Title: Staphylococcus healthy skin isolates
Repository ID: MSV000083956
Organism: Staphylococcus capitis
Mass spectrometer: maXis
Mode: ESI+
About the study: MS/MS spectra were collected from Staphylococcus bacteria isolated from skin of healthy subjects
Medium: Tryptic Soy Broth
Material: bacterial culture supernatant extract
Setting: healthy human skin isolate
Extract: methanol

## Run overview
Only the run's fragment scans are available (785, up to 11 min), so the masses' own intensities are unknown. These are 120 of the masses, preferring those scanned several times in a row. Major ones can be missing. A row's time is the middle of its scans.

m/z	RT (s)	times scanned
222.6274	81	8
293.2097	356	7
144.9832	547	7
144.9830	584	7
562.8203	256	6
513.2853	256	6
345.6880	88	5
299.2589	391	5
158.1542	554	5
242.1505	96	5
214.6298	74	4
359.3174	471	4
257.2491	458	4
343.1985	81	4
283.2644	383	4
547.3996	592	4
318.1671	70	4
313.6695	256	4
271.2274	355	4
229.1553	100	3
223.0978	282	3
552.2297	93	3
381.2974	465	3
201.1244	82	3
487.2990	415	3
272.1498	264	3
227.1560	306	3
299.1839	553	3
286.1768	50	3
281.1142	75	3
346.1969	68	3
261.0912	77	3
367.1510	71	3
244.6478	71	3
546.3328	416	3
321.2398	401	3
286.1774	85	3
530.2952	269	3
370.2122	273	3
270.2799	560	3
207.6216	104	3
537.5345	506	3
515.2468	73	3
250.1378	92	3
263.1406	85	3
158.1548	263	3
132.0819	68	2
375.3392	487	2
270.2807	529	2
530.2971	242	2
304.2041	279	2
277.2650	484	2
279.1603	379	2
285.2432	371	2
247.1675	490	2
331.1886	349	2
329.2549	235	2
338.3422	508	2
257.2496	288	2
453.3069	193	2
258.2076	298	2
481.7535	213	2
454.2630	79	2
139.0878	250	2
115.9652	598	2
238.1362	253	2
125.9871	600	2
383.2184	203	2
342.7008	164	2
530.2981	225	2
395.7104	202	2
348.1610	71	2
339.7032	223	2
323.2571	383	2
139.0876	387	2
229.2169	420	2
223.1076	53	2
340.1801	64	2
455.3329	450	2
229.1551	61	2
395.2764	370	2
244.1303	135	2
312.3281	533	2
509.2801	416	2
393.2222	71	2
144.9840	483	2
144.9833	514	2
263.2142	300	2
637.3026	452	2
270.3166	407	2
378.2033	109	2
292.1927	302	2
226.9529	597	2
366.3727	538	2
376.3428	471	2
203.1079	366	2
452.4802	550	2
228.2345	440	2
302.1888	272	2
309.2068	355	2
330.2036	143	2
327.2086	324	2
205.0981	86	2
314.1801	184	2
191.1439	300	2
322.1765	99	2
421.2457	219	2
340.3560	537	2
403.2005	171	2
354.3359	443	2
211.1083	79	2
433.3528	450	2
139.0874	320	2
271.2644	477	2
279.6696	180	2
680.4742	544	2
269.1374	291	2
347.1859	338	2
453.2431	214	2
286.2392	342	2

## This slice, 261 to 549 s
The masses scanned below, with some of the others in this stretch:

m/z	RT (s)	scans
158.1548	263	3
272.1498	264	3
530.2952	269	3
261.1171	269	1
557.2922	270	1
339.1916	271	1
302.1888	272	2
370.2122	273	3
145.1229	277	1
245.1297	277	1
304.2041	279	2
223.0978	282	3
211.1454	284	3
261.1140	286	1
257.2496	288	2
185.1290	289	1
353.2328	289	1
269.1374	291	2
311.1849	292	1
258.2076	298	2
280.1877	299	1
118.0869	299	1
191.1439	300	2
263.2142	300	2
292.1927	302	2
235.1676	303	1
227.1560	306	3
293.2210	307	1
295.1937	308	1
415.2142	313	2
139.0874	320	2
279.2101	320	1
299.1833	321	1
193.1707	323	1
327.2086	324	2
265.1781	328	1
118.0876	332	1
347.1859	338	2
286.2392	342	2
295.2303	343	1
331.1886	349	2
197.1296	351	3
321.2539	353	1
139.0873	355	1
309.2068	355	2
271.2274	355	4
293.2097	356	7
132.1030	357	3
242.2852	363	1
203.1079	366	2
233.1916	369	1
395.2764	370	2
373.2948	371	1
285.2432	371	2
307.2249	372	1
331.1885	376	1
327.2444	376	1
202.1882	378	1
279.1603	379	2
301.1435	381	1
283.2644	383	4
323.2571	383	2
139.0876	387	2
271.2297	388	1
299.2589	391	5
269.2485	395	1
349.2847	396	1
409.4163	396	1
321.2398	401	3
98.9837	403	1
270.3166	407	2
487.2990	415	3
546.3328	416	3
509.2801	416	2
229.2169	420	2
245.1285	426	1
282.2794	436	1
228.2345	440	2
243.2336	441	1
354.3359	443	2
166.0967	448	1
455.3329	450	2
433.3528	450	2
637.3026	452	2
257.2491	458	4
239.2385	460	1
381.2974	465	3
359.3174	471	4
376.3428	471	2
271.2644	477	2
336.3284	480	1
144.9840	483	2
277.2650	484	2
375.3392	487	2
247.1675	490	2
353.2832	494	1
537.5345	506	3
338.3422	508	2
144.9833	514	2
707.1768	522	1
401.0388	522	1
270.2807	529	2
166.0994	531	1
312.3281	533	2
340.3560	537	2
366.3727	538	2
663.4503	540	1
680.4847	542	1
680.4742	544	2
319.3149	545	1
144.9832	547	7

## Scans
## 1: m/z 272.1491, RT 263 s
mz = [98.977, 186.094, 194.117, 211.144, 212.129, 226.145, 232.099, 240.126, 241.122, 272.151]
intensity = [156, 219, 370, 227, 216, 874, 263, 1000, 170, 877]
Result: Tentative composition C13H22NO5+. A better scan would help confirm this. Some main peaks are unassigned, so the spectrum may be mixed.

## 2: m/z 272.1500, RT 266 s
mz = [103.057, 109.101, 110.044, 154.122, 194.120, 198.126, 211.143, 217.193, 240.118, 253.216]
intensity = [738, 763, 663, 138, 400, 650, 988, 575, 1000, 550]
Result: Tentative composition C13H22NO5+. A better scan would help confirm this.

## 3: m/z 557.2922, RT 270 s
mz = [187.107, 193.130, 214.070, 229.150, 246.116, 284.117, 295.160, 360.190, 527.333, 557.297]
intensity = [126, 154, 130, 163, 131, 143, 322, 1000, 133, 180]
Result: Ion C29H41N4O7+, likely [M+H]+ of C29H40N4O7; structure open. A better scan would help confirm this.
Annotated peaks:
- m/z 557.297 C29H41N4O7+ precursor
- m/z 360.190 C19H26N3O4+
- m/z 295.160 C10H23N4O6+
- m/z 284.117 C19H14N3+
- m/z 214.070 C9H12NO5+
- m/z 193.130 C6H17N4O3+
- m/z 187.107 C8H15N2O3+

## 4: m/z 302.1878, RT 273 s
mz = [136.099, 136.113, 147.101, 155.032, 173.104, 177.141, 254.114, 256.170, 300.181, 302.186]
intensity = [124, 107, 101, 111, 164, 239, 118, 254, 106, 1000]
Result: By mass alone: 136.113 C9H14N+.

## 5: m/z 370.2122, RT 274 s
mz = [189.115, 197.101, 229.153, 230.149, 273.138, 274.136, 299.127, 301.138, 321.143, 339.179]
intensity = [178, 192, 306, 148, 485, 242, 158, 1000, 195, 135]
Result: Candidate ion formulas, none certain: C21H28N3O3+, score 0.26.

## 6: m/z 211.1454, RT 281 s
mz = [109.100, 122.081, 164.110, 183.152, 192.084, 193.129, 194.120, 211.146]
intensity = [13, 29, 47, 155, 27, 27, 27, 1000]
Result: The ion is C11H19N2O2+. A better scan would help confirm this.

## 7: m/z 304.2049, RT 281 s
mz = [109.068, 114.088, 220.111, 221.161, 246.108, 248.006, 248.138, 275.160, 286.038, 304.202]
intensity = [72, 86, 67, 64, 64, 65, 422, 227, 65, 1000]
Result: Tentative composition C17H26N3O2+. A better scan would help confirm this.

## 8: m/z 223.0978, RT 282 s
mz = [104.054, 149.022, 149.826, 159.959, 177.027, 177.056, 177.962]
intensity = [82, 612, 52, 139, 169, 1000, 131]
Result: Likely Diethyl phthalate, CCOC(=O)c1ccccc1C(=O)OCC (C12H14O4, [M+H]+). A better scan would help confirm this.
Structure candidates for C12H14O4 [M+H]+, most likely first:
- Diethyl phthalate, CCOC(=O)c1ccccc1C(=O)OCC (85%)
- none of these (15%)
Annotated peaks:
- m/z 177.056 C10H9O3+ loss of C2H6O
- m/z 149.022 C8H5O3+ loss of C4H10O

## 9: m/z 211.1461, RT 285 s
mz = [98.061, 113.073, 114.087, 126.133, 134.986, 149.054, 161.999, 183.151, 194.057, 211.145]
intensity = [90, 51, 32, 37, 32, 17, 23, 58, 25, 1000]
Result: The ion is C11H19N2O2+. A better scan would help confirm this.

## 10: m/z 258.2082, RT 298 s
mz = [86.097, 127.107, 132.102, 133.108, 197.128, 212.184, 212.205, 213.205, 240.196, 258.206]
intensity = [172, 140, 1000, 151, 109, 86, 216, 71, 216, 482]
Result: Ion C14H28NO3+, likely [M+H]+ of C14H27NO3; structure open. Class: Carboxylic acids and derivatives. A better scan would help confirm this.
Annotated peaks:
- m/z 258.206 C14H28NO3+ precursor
- m/z 240.196 C14H26NO2+ loss of H2O
- m/z 132.102 C6H14NO2+
- m/z 86.097 C5H12N+

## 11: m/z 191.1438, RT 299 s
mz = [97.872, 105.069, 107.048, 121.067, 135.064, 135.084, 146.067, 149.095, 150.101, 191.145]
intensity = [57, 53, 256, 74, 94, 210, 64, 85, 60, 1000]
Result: Tentative composition C13H19O+. A better scan would help confirm this.

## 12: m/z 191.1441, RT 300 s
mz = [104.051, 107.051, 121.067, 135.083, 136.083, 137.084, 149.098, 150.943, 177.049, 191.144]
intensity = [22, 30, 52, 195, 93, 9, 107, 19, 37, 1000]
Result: Tentative composition C13H19O+. A better scan would help confirm this.

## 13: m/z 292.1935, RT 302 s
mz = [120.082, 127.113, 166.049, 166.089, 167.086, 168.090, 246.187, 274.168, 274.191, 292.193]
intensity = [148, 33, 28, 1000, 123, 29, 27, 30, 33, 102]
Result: Tentative composition C17H26NO3+. A better scan would help confirm this. Some main peaks are unassigned, so the spectrum may be mixed.

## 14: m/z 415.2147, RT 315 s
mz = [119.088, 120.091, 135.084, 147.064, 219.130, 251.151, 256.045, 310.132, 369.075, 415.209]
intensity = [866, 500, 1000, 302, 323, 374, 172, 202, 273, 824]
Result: Tentative composition C24H31O6+. A better scan would help confirm this. Some main peaks are unassigned, so the spectrum may be mixed.

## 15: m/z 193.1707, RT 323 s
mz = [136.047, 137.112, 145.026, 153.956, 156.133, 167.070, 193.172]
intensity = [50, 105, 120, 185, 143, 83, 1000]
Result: Tentative composition C12H21N2+. A better scan would help confirm this.

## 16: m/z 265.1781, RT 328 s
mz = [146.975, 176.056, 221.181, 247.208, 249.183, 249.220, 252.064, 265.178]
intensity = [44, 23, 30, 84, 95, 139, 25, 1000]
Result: Tentative composition C14H26NaO3+. This ion alone may not settle the call.

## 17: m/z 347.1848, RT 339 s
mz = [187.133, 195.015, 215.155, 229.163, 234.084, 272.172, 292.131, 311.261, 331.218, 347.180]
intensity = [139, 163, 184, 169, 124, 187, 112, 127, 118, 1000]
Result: Tentative composition C18H28NaO5+. This ion alone may not settle the call.

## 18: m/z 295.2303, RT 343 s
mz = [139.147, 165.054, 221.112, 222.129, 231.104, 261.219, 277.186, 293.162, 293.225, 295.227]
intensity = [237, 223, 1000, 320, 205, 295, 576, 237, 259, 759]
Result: No annotation.

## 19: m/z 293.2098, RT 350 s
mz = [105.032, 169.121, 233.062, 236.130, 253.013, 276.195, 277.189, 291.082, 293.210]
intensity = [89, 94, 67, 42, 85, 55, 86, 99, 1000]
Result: Tentative composition C18H29O3+. A better scan would help confirm this.

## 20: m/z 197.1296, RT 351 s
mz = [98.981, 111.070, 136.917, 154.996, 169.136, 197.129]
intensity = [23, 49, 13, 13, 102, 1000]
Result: Tentative composition C10H17N2O2+. A better scan would help confirm this.

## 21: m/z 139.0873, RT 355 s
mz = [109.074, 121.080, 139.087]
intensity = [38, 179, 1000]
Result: The ion is C7H11N2O+. A better scan would help confirm this.

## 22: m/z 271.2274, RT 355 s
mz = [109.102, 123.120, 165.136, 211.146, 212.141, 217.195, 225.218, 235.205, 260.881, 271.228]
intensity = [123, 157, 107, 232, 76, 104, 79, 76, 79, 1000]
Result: Tentative composition C16H31O3+. A better scan would help confirm this.

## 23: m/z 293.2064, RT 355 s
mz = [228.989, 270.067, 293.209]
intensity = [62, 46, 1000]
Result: Tentative composition C16H30NaO3+. This ion alone may not settle the call.

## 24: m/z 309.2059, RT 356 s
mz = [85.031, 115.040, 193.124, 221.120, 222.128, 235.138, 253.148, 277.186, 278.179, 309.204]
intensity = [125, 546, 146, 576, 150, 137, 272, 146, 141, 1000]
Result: Tentative composition C18H29O4+. A better scan would help confirm this.

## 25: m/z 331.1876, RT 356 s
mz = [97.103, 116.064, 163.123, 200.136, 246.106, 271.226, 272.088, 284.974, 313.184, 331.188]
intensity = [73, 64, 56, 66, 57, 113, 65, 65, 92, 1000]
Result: The ion is C18H28NaO4+. This ion alone may not settle the call.

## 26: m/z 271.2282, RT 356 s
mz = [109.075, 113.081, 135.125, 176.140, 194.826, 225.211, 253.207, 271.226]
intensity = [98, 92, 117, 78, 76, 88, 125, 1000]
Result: Tentative composition C16H31O3+. A better scan would help confirm this.

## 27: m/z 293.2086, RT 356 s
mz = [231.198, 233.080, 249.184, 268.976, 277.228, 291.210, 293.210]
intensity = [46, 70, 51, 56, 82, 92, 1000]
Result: Tentative composition C18H29O3+. A better scan would help confirm this.

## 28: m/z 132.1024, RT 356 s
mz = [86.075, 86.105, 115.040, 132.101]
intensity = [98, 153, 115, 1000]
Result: Tentative composition C6H14NO2+.

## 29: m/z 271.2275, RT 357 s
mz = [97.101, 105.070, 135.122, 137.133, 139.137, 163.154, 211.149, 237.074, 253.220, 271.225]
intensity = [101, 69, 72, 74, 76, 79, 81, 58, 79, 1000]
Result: Tentative composition C16H31O3+. A better scan would help confirm this.

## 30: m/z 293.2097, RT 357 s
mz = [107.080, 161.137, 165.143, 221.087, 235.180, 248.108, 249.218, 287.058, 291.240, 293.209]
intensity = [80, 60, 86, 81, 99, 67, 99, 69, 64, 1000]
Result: Tentative composition C18H29O3+. A better scan would help confirm this.

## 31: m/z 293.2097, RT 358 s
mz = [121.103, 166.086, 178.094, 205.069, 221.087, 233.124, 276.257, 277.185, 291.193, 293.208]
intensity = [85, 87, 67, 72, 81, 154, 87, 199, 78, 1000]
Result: Tentative composition C18H29O3+. A better scan would help confirm this.

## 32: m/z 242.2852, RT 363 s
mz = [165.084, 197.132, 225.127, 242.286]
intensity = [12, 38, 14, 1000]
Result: Tentative composition C16H36N+.

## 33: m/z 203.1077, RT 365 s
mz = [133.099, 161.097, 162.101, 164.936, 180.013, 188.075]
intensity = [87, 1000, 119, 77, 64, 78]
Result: Ion C13H15O2+, likely [M+H-H2O]+ of C13H16O3; structure open. A better scan would help confirm this.
Structure candidates for C13H14O2 [M+H]+, most likely first:
- CC(=O)c1ccc2c(c1)C=CC(C)(C)O2 (17%)
- octadecanoyl-[ACP], C=C(C)C1Cc2cc(C(C)=O)ccc2O1 (4%)
- none of these (79%)
Annotated peaks:
- m/z 161.097 C11H13O+ loss of C2H2O

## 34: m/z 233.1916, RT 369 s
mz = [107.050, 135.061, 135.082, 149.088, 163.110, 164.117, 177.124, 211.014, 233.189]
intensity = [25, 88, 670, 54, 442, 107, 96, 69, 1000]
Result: The ion is C16H25O+. A better scan would help confirm this.

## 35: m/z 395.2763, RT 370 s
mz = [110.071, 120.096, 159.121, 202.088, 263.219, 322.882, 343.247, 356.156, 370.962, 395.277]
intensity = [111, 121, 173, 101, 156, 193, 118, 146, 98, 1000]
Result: Tentative composition C21H40NaO5+. This ion alone may not settle the call.

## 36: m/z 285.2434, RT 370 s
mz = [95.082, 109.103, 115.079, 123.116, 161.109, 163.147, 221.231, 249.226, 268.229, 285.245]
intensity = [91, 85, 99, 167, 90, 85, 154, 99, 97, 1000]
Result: Tentative composition C17H33O3+. A better scan would help confirm this.

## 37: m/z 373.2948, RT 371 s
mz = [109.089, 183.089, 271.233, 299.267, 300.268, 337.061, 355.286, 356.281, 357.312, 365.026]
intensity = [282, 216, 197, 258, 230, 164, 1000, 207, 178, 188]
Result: Tentative composition C21H41O5+. A better scan would help confirm this.

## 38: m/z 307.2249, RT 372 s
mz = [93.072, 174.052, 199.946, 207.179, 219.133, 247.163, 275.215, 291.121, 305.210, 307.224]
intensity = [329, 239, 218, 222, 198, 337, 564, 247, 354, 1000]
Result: Tentative composition C17H32NaO3+. This ion alone may not settle the call. Some main peaks are unassigned, so the spectrum may be mixed.

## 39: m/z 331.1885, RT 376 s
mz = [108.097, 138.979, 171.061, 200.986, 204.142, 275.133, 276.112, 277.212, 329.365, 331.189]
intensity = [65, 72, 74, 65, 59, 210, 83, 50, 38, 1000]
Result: Tentative composition C20H27O4+. A better scan would help confirm this.

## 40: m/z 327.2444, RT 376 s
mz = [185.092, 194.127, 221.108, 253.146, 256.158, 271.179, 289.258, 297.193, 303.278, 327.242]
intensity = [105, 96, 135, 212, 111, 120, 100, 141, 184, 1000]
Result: Tentative composition C21H31N2O+. A better scan would help confirm this.

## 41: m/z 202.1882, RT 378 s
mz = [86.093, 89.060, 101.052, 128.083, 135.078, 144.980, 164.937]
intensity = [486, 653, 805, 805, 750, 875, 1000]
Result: Tentative composition C12H25O2+. What was isolated is the M+1 isotope of that ion.

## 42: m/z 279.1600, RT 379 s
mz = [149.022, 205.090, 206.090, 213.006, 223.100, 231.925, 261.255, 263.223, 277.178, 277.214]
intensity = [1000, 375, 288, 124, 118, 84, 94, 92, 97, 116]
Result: Tentative composition C16H23O4+. A better scan would help confirm this.

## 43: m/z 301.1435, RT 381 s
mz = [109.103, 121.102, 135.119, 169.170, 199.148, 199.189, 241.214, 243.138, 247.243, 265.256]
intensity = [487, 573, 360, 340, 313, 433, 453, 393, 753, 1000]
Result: Tentative composition C16H22NaO4+. A better scan would help confirm this. Some main peaks are unassigned, so the spectrum may be mixed.

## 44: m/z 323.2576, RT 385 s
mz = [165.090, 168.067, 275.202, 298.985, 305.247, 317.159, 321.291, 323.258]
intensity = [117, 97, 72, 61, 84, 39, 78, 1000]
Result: Tentative composition C20H35O3+.

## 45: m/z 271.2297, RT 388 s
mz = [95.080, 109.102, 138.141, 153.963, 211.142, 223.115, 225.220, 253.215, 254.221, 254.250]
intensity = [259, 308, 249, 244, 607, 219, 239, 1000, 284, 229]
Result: By mass alone: 109.102 C8H13+.

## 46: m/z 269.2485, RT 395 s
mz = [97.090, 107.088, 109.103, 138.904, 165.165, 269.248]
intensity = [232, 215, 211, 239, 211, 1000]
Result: Tentative composition C17H33O2+.

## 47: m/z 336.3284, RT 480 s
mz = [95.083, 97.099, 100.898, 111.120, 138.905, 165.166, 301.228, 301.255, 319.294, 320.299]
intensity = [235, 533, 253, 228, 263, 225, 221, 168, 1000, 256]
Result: By mass alone: 97.099 C7H13+.

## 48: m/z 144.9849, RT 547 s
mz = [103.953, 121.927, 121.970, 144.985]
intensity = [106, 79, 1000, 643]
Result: Reads as inorganic or metal-containing ion. A better scan would help confirm this.

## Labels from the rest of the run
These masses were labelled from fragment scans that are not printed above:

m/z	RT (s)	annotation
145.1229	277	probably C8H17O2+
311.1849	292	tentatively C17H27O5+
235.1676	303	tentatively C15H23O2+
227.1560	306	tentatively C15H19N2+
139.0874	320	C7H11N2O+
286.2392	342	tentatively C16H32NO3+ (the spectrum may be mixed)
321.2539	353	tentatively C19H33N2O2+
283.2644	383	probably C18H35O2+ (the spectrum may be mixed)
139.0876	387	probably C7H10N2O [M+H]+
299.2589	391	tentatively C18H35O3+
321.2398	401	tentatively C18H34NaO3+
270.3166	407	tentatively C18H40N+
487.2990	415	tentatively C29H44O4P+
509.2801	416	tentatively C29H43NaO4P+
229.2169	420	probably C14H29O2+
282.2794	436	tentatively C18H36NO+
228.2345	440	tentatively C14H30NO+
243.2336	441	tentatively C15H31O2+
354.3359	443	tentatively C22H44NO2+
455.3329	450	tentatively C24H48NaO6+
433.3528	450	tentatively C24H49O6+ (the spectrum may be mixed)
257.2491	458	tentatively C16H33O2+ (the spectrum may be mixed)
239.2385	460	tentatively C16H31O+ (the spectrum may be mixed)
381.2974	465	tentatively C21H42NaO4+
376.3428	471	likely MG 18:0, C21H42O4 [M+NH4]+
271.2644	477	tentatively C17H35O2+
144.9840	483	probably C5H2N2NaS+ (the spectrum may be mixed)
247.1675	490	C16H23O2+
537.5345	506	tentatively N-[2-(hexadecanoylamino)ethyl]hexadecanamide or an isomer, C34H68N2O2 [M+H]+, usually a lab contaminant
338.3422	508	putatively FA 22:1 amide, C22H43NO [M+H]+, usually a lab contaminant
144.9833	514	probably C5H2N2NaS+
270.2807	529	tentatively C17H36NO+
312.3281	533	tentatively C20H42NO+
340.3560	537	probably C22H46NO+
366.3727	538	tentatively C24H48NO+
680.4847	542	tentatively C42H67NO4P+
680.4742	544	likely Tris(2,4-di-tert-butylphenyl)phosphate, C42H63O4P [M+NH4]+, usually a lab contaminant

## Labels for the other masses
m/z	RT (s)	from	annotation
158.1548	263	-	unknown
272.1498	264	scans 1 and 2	tentatively C13H22NO5+ (the spectrum may be mixed)
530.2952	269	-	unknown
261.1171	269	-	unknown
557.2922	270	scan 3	probably C29H40N4O7 [M+H]+
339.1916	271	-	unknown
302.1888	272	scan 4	unknown
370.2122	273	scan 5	unknown
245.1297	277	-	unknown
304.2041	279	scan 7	tentatively C17H26N3O2+
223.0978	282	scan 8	likely Diethyl phthalate, C12H14O4 [M+H]+, usually a lab contaminant
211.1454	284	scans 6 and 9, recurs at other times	probably C11H19N2O2+ (perhaps background, or a peak's tail)
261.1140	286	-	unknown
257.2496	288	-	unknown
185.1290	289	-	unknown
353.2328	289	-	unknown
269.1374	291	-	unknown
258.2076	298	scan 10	probably C14H27NO3 [M+H]+
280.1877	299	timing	probably [M+Na]+ of the molecule that gives 258.2076 (C14H27NO3)
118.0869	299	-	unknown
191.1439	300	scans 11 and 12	tentatively C13H19O+
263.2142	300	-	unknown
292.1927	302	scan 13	tentatively C17H26NO3+ (the spectrum may be mixed)
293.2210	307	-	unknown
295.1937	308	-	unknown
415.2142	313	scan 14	tentatively C24H31O6+ (the spectrum may be mixed)
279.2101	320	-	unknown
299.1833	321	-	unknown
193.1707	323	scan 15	tentatively C12H21N2+
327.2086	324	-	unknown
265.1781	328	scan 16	tentatively C14H26NaO3+
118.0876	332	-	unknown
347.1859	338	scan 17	tentatively C18H28NaO5+
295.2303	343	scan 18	unknown
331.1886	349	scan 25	probably C18H28NaO4+
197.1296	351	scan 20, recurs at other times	tentatively C10H17N2O2+ (perhaps background, or a peak's tail)
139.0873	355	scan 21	probably C7H11N2O+
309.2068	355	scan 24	tentatively C18H29O4+
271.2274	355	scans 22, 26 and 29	tentatively C16H31O3+
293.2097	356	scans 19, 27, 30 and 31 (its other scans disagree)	tentatively C18H29O3+
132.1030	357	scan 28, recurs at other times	tentatively C6H14NO2+ (perhaps background, or a peak's tail)
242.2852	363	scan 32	tentatively C16H36N+
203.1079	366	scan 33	probably C13H16O3 [M+H-H2O]+
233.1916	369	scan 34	probably C16H25O+
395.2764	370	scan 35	tentatively C21H40NaO5+
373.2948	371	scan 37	tentatively C21H41O5+
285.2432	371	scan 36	tentatively C17H33O3+
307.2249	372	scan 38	tentatively C17H32NaO3+ (the spectrum may be mixed)
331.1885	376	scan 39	tentatively C20H27O4+
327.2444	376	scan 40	tentatively C21H31N2O+
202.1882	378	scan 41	perhaps an isotope peak of C12H25O2+
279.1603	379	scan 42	tentatively C16H23O4+
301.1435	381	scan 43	tentatively C16H22NaO4+ (the spectrum may be mixed)
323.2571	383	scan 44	tentatively C20H35O3+
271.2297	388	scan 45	unknown
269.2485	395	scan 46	tentatively C17H33O2+
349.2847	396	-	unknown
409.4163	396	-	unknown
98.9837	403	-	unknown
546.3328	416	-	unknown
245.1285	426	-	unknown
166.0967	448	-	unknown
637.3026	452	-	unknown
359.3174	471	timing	probably [M+H]+ of the molecule that gives 376.3428 (likely MG 18:0)
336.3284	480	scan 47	unknown
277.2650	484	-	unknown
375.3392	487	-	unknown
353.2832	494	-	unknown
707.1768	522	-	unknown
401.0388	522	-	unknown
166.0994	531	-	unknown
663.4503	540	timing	probably [M+H]+ of the molecule that gives 680.4742 (likely Tris(2,4-di-tert-butylphenyl)phosphate), usually a lab contaminant
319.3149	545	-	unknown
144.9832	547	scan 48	probably an inorganic or metal-containing ion

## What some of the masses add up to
- At 298 s, 2 masses probably come from one molecule, C14H27NO3: 258.2076 [M+H]+ and 280.1877 [M+Na]+.
- At 471 s, 2 masses probably come from one molecule, likely MG 18:0 (C21H42O4): 376.3428 [M+NH4]+ and 359.3174 [M+H]+.
- At 544 s, 2 masses probably come from one molecule, likely Tris(2,4-di-tert-butylphenyl)phosphate (C42H63O4P), usually a lab contaminant: 680.4742 [M+NH4]+ and 663.4503 [M+H]+.